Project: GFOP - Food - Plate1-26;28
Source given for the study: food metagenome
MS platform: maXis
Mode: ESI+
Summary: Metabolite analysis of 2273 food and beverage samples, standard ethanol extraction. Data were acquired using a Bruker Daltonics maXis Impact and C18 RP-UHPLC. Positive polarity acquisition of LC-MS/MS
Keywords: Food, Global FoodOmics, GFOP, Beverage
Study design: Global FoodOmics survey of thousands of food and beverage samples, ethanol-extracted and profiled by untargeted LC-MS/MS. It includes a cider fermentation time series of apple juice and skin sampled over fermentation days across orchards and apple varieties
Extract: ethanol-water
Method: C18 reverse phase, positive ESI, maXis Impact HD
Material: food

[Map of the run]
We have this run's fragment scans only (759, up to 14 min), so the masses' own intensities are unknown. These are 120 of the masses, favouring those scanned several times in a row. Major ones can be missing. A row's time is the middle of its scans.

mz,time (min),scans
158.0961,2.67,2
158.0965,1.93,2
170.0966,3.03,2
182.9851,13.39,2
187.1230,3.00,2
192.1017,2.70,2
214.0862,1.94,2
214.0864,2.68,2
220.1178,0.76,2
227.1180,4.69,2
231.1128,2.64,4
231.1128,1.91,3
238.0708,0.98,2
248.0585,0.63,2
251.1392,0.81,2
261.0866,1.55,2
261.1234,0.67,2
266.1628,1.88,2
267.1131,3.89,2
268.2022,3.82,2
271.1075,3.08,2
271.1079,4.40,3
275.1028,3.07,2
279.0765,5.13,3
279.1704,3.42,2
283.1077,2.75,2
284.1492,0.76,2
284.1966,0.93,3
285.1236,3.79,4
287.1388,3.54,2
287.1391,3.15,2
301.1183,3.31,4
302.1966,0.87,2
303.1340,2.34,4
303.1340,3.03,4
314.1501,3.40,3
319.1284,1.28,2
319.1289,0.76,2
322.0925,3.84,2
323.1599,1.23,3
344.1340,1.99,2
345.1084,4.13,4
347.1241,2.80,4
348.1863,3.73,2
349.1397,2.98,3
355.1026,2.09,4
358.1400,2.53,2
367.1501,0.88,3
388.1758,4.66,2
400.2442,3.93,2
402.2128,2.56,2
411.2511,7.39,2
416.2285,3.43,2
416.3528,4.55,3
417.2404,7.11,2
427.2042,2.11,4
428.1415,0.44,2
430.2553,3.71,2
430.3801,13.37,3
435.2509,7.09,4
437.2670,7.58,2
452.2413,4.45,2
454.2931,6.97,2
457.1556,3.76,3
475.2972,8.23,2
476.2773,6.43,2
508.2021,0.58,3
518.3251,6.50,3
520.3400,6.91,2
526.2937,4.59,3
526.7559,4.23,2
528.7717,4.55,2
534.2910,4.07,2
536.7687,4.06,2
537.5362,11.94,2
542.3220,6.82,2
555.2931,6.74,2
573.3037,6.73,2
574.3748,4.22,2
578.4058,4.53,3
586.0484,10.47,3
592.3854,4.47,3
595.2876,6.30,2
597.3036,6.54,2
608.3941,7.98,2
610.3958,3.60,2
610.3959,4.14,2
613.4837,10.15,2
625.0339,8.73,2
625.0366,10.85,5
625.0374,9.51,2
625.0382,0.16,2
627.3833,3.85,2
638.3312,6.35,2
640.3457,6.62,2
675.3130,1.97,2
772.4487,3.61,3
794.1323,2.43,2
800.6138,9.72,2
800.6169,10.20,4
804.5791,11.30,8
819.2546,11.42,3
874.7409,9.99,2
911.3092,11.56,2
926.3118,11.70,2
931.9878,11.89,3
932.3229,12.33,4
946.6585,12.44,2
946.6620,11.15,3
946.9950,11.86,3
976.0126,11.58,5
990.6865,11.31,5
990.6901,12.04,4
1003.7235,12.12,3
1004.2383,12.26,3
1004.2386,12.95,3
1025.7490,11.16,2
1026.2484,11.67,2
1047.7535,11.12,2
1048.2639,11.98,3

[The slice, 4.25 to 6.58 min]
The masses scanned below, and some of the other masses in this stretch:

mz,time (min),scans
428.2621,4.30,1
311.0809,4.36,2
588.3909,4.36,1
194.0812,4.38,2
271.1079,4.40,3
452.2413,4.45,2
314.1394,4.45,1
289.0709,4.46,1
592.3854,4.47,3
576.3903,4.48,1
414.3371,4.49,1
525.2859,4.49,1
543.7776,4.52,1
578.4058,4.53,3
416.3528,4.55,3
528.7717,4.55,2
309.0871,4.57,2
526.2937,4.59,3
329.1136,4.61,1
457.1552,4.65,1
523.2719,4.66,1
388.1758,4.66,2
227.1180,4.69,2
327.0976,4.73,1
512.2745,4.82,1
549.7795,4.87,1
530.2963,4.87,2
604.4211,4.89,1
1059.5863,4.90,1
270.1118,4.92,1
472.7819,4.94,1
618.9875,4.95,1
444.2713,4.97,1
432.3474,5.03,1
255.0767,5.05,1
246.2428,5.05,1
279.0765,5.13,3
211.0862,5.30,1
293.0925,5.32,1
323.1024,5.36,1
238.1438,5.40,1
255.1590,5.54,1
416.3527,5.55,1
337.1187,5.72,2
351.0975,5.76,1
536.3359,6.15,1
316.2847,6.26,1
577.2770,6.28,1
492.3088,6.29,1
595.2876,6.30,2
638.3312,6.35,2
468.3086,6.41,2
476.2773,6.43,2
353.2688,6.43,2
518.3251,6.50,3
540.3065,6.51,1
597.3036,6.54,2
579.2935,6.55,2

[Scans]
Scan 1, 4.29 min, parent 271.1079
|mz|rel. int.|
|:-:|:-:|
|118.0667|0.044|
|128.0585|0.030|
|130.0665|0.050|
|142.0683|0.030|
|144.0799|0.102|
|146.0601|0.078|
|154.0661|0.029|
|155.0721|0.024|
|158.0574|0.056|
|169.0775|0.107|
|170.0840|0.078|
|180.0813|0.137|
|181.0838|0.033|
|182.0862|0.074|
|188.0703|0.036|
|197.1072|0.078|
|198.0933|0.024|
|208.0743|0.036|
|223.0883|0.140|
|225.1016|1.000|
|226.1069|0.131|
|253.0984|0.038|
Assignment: Ion formula probably C15H15N2O3+. The call may need more than this one scan. Estimated probability 0.67.
Assigned peaks: 146.0601 C9H8NO+; 180.0813 C13H10N+ (loss of C2H5NO3); 197.1072 C13H13N2+ (loss of C2H2O3); 225.1016 C14H13N2O+ (loss of CH2O2)
Ranked candidates for C15H14N2O3 [M+H]+: Cuscutamine, O=C(O)C1Cc2c([nH]c3ccccc23)C2CCC(=O)N12 (21%); O=C(O)C1c2[nH]c3ccccc3c2C2CCCN1C2=O (4%); something else (75%)

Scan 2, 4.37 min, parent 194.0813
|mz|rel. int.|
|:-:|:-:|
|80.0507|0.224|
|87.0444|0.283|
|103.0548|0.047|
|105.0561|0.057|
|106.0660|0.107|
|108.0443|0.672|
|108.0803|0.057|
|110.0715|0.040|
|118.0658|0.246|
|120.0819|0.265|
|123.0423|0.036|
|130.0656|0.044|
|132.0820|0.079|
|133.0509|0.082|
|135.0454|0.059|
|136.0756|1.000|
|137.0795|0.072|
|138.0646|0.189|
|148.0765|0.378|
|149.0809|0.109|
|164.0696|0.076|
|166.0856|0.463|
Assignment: Composition C10H12NO3+; not identified further. Estimated probability 0.99.
Assigned peaks: 87.0444 C4H7O2+; 103.0548 C8H7+ (loss of C2H5NO3); 106.0660 C7H8N+ (loss of C3H4O3); 108.0443 C6H6NO+ (loss of C4H6O2); 108.0803 C7H10N+ (loss of C3H2O3); 118.0658 C8H8N+ (loss of C2H4O3); 130.0656 C9H8N+ (loss of CH2O2 + H2O); 136.0756 C8H10NO+ (loss of C2H2O2); 148.0765 C9H10NO+ (loss of CH2O2); 166.0856 C9H12NO2+ (loss of CO)

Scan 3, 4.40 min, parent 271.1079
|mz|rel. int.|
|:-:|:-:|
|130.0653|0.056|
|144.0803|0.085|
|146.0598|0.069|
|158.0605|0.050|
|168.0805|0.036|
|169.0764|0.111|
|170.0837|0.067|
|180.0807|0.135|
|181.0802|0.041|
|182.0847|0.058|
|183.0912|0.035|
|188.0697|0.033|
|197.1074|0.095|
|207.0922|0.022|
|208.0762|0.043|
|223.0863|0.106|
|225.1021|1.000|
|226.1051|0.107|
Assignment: C15H15N2O3+; most likely C15H14N2O3 as [M+H]+. No structure assigned. Estimated probability 0.99.
Assigned peaks: 130.0653 C9H8N+; 144.0803 C10H10N+; 146.0598 C9H8NO+; 158.0605 C10H8NO+; 169.0764 C11H9N2+; 180.0807 C13H10N+ (loss of C2H5NO3); 197.1074 C13H13N2+ (loss of C2H2O3); 208.0762 C14H10NO+ (loss of CH5NO2); 223.0863 C14H11N2O+ (loss of CH4O2); 225.1021 C14H13N2O+ (loss of CH2O2)
Ranked candidates for C15H14N2O3 [M+H]+: Cuscutamine, O=C(O)C1Cc2c([nH]c3ccccc23)C2CCC(=O)N12 (33%); O=C(O)C1c2[nH]c3ccccc3c2C2CCCN1C2=O (6%); something else (61%)

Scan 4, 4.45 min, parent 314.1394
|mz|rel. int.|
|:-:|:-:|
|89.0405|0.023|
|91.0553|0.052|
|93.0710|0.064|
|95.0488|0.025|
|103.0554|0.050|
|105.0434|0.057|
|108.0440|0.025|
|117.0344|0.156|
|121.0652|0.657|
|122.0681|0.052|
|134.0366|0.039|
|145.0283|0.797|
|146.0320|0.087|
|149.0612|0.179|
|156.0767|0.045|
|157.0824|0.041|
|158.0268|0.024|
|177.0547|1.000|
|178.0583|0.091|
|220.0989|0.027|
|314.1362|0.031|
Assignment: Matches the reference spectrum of feruloyltyramine. Formula C18H19NO4, ion [M+H]+, structure COc1cc(C=CC(=O)NCCc2ccc(O)cc2)ccc1O. (Benzenoids > Phenols).
Assigned peaks: 91.0553 C7H7+ benzyl/tropylium; 95.0488 C6H7O+ (*c1ccc(O)cc1); 117.0344 C8H5O+; 121.0652 C8H9O+ (*CCc1ccc(O)cc1); 145.0283 C9H5O2+; 177.0547 C10H9O3+ feruloyl acylium; 314.1362 C18H20NO4+ (precursor)

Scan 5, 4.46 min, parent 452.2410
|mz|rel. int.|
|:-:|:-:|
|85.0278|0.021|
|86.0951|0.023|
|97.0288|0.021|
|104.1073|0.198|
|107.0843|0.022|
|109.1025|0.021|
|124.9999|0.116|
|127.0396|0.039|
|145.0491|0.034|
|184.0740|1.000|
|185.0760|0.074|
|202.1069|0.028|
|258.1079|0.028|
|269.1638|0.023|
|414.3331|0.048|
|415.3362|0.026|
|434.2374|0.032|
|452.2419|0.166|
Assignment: Tentatively the lipid LPC 12:2;O (C20H38NO8P, [M+H]+). Estimated probability 0.78.
Assigned peaks: 104.1073 C5H14NO+; 124.9999 C2H6O4P+; 184.0740 C5H15NO4P+; 452.2419 C20H39NO8P+ (precursor)

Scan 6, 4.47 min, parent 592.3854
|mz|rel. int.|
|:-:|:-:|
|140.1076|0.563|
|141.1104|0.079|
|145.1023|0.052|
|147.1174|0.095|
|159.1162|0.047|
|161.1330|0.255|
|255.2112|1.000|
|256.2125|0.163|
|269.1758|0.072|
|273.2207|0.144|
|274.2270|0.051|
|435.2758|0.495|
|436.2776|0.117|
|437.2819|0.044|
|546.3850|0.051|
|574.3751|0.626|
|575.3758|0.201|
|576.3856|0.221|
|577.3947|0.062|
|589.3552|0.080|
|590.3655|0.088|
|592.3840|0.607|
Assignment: C33H54NO8+; most likely C33H53NO8 as [M+H]+. No structure assigned. Estimated probability 0.89. Likely class: Steroids and steroid derivatives.
Assigned peaks: 140.1076 C8H14NO+; 147.1174 C11H15+; 159.1162 C12H15+; 161.1330 C12H17+; 255.2112 C19H27+; 269.1758 C15H25O4+; 273.2207 C19H29O+; 435.2758 C25H39O6+; 574.3751 C33H52NO7+ (loss of H2O); 592.3840 C33H54NO8+ (precursor)

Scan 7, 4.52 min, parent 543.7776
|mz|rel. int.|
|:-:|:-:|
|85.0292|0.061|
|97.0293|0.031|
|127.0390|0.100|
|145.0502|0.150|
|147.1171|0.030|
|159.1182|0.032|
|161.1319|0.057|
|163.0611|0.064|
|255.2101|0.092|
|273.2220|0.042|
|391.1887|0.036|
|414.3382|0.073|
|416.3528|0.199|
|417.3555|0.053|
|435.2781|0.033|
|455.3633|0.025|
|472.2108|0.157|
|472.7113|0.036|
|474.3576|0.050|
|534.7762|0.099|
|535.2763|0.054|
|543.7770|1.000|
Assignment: By mass alone: 147.1171 C11H15+, 127.0390 C6H7O3+.

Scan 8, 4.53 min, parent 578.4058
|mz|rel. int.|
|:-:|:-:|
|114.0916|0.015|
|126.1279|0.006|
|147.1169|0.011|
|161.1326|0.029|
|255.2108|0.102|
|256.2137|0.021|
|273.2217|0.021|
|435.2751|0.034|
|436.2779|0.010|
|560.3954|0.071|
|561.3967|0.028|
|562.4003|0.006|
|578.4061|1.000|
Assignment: Likely CC1CCC2(NC1)OC1CC3C4CCC5CC(OC6OC(CO)C(O)C(O)C6O)CCC5(C)C4CCC3(C)C1C2C or a close isomer (C33H55NO7, [M+H]+). Estimated probability 0.71. Likely class: Steroids and steroid derivatives.
Assigned peaks: 114.0916 C6H12NO+; 126.1279 C8H16N+; 147.1169 C11H15+; 161.1326 C12H17+; 255.2108 C19H27+; 273.2217 C19H29O+; 435.2751 C25H39O6+; 560.3954 C33H54NO6+ (loss of H2O); 578.4061 C33H56NO7+ (precursor)

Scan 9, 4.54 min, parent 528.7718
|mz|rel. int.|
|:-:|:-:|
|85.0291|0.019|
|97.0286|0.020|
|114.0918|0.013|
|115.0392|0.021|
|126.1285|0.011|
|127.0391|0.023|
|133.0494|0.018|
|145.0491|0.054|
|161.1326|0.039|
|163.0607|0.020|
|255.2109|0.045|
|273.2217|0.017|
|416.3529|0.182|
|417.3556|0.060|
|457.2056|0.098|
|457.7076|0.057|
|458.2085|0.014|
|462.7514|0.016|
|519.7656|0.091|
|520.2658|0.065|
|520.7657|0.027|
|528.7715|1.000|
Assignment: By mass alone: 161.1326 C12H17+, 127.0391 C6H7O3+, 126.1285 C8H16N+, 115.0392 C5H7O3+, 114.0918 C6H12NO+, 97.0286 C5H5O2+, 85.0291 C4H5O2+.

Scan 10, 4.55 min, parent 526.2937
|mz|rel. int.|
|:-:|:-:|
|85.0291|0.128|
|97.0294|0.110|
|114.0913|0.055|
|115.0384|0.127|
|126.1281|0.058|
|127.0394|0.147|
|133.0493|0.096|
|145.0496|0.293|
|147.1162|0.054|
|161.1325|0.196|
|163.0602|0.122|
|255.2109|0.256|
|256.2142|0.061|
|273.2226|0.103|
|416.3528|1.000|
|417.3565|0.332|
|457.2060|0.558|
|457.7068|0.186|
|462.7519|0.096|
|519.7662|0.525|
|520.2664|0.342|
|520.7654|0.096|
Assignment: By mass alone: 163.0602 C6H11O5+, 161.1325 C12H17+, 145.0496 C6H9O4+, 127.0394 C6H7O3+, 126.1281 C8H16N+, 115.0384 C5H7O3+, 114.0913 C6H12NO+, 85.0291 C4H5O2+.

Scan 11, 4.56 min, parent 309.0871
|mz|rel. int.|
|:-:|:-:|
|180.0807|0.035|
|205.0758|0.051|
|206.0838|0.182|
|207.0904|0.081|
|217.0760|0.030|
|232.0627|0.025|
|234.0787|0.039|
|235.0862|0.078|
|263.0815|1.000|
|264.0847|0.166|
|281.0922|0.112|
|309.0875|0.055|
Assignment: Likely Flazin, O=C(O)c1cc2c([nH]c3ccccc32)c(-c2ccc(CO)o2)n1 (C17H12N2O4, [M+H]+). Estimated probability 0.81.
Assigned peaks: 205.0758 C14H9N2+; 206.0838 C14H10N2+•; 235.0862 C15H11N2O+ (loss of C2H2O3); 263.0815 C16H11N2O2+ (loss of CH2O2); 281.0922 C16H13N2O3+ (loss of CO); 309.0875 C17H13N2O4+ (precursor)
Ranked candidates for C17H12N2O4 [M+H]+: Flazin, O=C(O)c1cc2c([nH]c3ccccc32)c(-c2ccc(CO)o2)n1 (81%); something else (19%)

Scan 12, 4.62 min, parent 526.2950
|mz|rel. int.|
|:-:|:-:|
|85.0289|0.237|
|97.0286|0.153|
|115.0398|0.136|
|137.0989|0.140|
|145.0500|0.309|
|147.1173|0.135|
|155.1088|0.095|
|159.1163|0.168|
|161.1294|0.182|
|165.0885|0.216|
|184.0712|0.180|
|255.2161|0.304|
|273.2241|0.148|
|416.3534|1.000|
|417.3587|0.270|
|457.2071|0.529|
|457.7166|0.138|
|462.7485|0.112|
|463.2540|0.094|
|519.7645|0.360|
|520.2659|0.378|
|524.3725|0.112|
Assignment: By mass alone: 147.1173 C11H15+, 145.0500 C6H9O4+, 97.0286 C5H5O2+, 85.0289 C4H5O2+.

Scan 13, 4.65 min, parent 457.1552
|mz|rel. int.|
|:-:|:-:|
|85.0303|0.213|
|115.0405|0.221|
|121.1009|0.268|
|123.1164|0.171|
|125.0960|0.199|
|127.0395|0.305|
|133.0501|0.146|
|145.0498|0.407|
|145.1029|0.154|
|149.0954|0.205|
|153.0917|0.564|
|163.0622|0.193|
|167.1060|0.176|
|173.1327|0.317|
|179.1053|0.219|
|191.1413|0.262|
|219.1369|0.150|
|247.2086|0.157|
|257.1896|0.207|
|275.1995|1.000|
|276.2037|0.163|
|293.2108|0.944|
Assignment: Losses from the precursor: C12H20O10 to 133.0501. By mass alone: 173.1327 C13H17+, 153.0917 C9H13O2+, 145.0498 C6H9O4+, 127.0395 C6H7O3+, 125.0960 C8H13O+, 123.1164 C9H15+, 121.1009 C9H13+.

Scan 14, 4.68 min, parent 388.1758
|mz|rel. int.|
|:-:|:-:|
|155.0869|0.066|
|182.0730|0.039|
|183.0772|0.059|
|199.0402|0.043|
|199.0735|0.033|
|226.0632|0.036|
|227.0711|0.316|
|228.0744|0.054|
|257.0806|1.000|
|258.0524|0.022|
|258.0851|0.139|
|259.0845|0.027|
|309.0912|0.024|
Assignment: C21H26NO6+; most likely C21H22O6 as [M+NH4]+. No structure assigned. Estimated probability 0.85.
Assigned peaks: 227.0711 C14H11O3+; 257.0806 C15H13O4+

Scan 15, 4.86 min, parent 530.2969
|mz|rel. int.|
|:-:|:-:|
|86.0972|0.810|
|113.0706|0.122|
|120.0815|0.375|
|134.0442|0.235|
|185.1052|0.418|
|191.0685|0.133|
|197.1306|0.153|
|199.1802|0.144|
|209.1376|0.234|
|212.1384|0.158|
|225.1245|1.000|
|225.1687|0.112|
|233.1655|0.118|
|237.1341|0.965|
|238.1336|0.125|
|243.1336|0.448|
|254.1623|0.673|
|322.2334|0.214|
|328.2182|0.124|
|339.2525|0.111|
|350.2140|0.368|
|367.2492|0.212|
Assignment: By mass alone: 120.0815 C8H10N+, 113.0706 C5H9N2O+.

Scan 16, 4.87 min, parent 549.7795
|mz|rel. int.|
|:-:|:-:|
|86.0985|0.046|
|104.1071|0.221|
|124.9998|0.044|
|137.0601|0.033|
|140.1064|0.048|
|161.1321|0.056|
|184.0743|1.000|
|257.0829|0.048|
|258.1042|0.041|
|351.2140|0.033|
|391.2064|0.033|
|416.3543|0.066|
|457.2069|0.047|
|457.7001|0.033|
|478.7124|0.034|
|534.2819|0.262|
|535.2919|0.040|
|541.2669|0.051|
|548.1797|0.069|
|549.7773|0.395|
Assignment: By mass alone: 161.1321 C12H17+, 104.1071 C5H14NO+.

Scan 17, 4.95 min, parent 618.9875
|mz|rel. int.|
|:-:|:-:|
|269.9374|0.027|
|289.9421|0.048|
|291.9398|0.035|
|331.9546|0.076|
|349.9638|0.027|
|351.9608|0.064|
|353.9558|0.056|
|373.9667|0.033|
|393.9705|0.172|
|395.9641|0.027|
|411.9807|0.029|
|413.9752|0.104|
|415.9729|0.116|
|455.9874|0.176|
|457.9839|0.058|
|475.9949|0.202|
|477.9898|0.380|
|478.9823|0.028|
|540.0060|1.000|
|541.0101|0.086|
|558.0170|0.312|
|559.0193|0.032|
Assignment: Reads as inorganic or metal-containing ion. Estimated probability 0.80.

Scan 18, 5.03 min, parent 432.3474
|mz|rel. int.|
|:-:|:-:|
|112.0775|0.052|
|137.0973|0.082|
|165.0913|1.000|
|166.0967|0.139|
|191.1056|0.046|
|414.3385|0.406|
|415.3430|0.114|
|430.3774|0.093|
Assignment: Ion formula probably C27H46NO3+. Estimated probability 0.70.
Assigned peaks: 165.0913 C10H13O2+; 414.3385 C27H44NO2+ (loss of H2O)

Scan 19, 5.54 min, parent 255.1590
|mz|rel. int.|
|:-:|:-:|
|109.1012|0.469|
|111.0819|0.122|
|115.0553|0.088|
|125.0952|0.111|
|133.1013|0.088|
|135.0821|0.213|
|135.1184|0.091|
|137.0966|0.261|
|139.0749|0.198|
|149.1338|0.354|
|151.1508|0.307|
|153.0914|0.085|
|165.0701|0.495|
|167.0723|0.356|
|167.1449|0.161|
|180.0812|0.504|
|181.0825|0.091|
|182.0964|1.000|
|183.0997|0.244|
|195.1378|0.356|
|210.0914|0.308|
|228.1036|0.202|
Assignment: Composition C14H23O4+; not identified further. This scan alone may not settle the call. Much of the strong signal is not assigned to this ion.

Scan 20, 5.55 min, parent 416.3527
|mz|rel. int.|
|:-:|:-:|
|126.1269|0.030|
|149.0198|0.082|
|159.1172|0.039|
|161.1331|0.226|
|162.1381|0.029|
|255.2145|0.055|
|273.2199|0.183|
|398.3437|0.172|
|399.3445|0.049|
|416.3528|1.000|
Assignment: Ion formula probably C27H46NO2+. The call may need more than this one scan. Estimated probability 0.60.
Assigned peaks: 126.1269 C8H16N+; 159.1172 C12H15+; 161.1331 C12H17+; 398.3437 C27H44NO+ (loss of H2O); 416.3528 C27H46NO2+ (precursor)
Ranked candidates for C27H45NO2 [M+H]+: Tomatidine, CC1CCC2(NC1)OC1CC3C4CCC5CC(O)CCC5(C)C4CCC3(C)C1C2C (49%); something else (51%)

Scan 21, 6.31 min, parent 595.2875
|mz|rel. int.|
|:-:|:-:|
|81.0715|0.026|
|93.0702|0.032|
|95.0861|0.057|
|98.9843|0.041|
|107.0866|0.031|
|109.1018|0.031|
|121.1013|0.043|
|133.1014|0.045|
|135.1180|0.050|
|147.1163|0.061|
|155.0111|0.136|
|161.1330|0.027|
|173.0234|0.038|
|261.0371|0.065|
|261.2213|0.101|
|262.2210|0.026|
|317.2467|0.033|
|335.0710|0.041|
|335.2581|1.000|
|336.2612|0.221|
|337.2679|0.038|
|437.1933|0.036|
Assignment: Likely the lipid LPI 18:3 (C27H47O12P, [M+H]+). Estimated probability 0.78.
Assigned peaks: 95.0861 C7H11+; 98.9843 H4O4P+; 121.1013 C9H13+; 133.1014 C10H13+; 147.1163 C11H15+; 155.0111 C3H8O5P+; 261.0371 C6H14O9P+; 261.2213 C18H29O+; 335.2581 C21H35O3+

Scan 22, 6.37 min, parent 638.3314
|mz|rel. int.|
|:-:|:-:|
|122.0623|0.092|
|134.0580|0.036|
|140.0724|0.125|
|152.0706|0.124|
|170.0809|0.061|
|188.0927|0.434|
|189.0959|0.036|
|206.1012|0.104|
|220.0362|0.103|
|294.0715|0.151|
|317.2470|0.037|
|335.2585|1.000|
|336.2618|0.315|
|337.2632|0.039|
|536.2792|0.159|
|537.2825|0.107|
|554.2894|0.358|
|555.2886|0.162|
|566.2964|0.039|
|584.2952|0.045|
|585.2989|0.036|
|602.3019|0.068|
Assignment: [M+H]+ of C29H52NO12P; a weak lead is Hexosyl LPE 18:3, CCC=CCC=CCC=CCCCCCCCC(=O)OC(CO)COP(=O)(O)OCCNC1OC(CO)C(O)C(O)C1O or something close to it. Estimated probability 0.57.
Assigned peaks: 152.0706 C8H10NO2+; 170.0809 C8H12NO3+; 188.0927 C8H14NO4+; 220.0362 C7H11NO5P+; 335.2585 C21H35O3+; 536.2792 C28H43NO7P+; 537.2825 C25H46O10P+; 554.2894 C28H45NO8P+
Ranked candidates for C29H52NO12P [M+H]+: Hexosyl LPE 18:3, CCC=CCC=CCC=CCCCCCCCC(=O)OC(CO)COP(=O)(O)OCCNC1OC(CO)C(O)C(O)C1O (19%); CCC=CCC=CCC=CCCCCCCCC(=O)OCC(O)COP(=O)(O)OCCNCC1(O)OCC(O)C(O)C1O (in silico) (7%); CCC=CCC=CCC=CCCCCCCCC(=O)OC(CO)COP(=O)(O)OCCNCC1(O)OCC(O)C(O)C1O (in silico) (4%); something else (70%)

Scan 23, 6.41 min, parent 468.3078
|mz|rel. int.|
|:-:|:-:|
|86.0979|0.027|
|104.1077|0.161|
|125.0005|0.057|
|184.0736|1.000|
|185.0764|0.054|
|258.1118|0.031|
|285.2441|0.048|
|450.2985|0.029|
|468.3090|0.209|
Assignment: Fragments are those of a lysophosphatidylcholine. Mass fits LPC 14:0, C22H46NO7P, as [M+H]+. The spectrum gives chain length, not branching or attachment site.
Assigned peaks: 104.1077 C5H14NO+; 125.0005 C2H6O4P+; 184.0736 C5H15NO4P+; 468.3090 C22H47NO7P+ (precursor)

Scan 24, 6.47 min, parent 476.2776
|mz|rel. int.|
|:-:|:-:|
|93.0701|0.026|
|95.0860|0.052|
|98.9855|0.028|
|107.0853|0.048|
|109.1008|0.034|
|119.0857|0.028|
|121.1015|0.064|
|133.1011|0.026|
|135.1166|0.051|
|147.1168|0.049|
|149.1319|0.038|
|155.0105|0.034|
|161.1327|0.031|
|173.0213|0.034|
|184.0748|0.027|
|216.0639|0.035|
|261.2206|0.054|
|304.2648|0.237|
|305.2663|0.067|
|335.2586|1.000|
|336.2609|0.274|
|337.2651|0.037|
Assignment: LPE 18:3, C23H42NO7P, [M+H]+; lysophosphatidylethanolamine by its class-specific fragments.
Assigned peaks: 95.0860 C7H11+; 107.0853 C8H11+; 121.1015 C9H13+; 135.1166 C10H15+; 147.1168 C11H15+; 261.2206 C18H29O+; 304.2648 C20H34NO+; 335.2586 C21H35O3+

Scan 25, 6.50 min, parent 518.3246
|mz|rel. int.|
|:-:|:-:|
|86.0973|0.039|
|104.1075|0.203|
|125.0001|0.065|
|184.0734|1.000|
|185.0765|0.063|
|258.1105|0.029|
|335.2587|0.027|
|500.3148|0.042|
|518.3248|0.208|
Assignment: [M+H]+ of LPC 18:3, C26H48NO7P (rule-based lipid annotation). The chain is known only by its carbons and double bonds.
Assigned peaks: 104.1075 C5H14NO+; 125.0001 C2H6O4P+; 184.0734 C5H15NO4P+; 500.3148 C26H47NO6P+ (loss of H2O); 518.3248 C26H49NO7P+ (precursor)

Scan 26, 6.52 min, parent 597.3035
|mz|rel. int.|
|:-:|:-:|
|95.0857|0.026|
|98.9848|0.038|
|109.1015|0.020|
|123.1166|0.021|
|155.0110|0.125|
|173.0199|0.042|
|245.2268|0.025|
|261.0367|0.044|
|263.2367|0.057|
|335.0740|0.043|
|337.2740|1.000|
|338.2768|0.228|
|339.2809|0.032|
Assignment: Tentatively the lipid LPI 18:2 (C27H49O12P, [M+H]+). Estimated probability 0.67.
Assigned peaks: 155.0110 C3H8O5P+; 261.0367 C6H14O9P+; 263.2367 C18H31O+; 335.0740 C9H20O11P+; 337.2740 C21H37O3+

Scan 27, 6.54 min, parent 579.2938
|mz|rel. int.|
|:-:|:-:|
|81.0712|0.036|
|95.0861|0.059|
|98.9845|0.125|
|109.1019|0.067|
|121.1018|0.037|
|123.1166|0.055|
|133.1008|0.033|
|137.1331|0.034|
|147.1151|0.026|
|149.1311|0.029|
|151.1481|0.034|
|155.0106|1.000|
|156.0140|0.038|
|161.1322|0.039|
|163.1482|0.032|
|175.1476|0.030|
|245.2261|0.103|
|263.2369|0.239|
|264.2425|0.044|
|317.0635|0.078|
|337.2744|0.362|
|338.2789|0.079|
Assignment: Appears at about the same time as scan 26, and together they fit one molecule, C27H49O12P, as [M+H]+ there and [M+H-H2O]+ here. The ion is then C27H48O11P+.
Assigned peaks: 95.0861 C7H11+; 98.9845 H4O4P+; 109.1019 C8H13+; 123.1166 C9H15+; 155.0106 C3H8O5P+; 245.2261 C18H29+; 263.2369 C18H31O+; 317.0635 C9H18O10P+; 337.2744 C21H37O3+

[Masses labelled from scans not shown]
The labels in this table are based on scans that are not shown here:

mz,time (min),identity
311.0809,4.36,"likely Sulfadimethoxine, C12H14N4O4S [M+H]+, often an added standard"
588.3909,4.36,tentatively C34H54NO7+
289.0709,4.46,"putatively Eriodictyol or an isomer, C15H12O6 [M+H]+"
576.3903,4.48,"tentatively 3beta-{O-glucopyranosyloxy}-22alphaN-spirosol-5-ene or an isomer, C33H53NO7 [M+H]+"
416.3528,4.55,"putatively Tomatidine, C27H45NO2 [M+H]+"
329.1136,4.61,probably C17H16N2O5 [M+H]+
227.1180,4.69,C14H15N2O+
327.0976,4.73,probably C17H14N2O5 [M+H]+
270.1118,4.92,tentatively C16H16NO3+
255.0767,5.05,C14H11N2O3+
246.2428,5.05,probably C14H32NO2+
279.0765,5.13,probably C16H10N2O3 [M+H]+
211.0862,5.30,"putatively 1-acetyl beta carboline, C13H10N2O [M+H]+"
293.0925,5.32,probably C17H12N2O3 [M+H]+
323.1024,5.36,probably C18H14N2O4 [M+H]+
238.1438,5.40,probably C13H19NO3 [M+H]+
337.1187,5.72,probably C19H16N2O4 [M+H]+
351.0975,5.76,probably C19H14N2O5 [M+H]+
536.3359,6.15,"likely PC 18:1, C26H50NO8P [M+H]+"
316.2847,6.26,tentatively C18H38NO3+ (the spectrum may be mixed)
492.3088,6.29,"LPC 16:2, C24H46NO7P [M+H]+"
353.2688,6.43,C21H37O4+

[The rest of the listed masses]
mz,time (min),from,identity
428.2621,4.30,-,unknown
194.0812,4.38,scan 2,C10H12NO3+
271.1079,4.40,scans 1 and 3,probably C15H14N2O3 [M+H]+
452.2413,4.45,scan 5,"tentatively LPC 12:2;O, C20H38NO8P [M+H]+"
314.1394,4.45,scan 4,"putatively feruloyltyramine, C18H19NO4 [M+H]+"
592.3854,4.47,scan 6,probably C33H53NO8 [M+H]+
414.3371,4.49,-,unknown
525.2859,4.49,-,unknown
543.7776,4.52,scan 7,unknown
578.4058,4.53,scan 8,"likely CC1CCC2(NC1)OC1CC3C4CCC5CC(OC6OC(CO)C(O)C(O)C6O)CCC5(C)C4CCC3(C)C1C2C or an isomer, C33H55NO7 [M+H]+"
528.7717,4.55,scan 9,unknown
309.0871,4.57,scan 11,"likely Flazin, C17H12N2O4 [M+H]+"
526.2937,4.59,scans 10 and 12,unknown
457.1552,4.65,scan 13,unknown
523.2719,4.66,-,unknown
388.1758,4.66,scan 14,probably C21H22O6 [M+NH4]+
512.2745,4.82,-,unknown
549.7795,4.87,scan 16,unknown
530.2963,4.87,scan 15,unknown
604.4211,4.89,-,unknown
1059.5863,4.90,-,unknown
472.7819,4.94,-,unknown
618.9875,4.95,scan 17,probably an inorganic or metal-containing ion
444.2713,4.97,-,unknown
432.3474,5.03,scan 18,tentatively C27H46NO3+
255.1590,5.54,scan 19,probably C14H23O4+ (the spectrum may be mixed)
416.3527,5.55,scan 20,tentatively C27H46NO2+
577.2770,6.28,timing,probably [M+H-H2O]+ of the molecule that gives 595.2876 (likely LPI 18:3)
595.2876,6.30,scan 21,"likely LPI 18:3, C27H47O12P [M+H]+"
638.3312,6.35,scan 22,"tentatively Hexosyl LPE 18:3 or an isomer, C29H52NO12P [M+H]+"
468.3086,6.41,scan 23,"LPC 14:0, C22H46NO7P [M+H]+"
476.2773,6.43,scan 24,"LPE 18:3, C23H42NO7P [M+H]+"
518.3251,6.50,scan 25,"LPC 18:3, C26H48NO7P [M+H]+"
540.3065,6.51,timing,probably [M+Na]+ of the molecule that gives 518.3251 (LPC 18:3)
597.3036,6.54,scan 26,"tentatively LPI 18:2, C27H49O12P [M+H]+"
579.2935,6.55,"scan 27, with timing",probably [M+H-H2O]+ of the molecule that gives 597.3036 (tentatively LPI 18:2)

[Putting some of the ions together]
- At 6.30 min, 2 masses probably come from one molecule, likely LPI 18:3 (C27H47O12P): 595.2876 [M+H]+ and 577.2770 [M+H-H2O]+.
- At 6.50 min, 2 masses probably come from one molecule, LPC 18:3 (C26H48NO7P): 518.3251 [M+H]+ and 540.3065 [M+Na]+.
- At 6.54 min, 2 masses probably come from one molecule, tentatively LPI 18:2 (C27H49O12P): 597.3036 [M+H]+ and 579.2935 [M+H-H2O]+.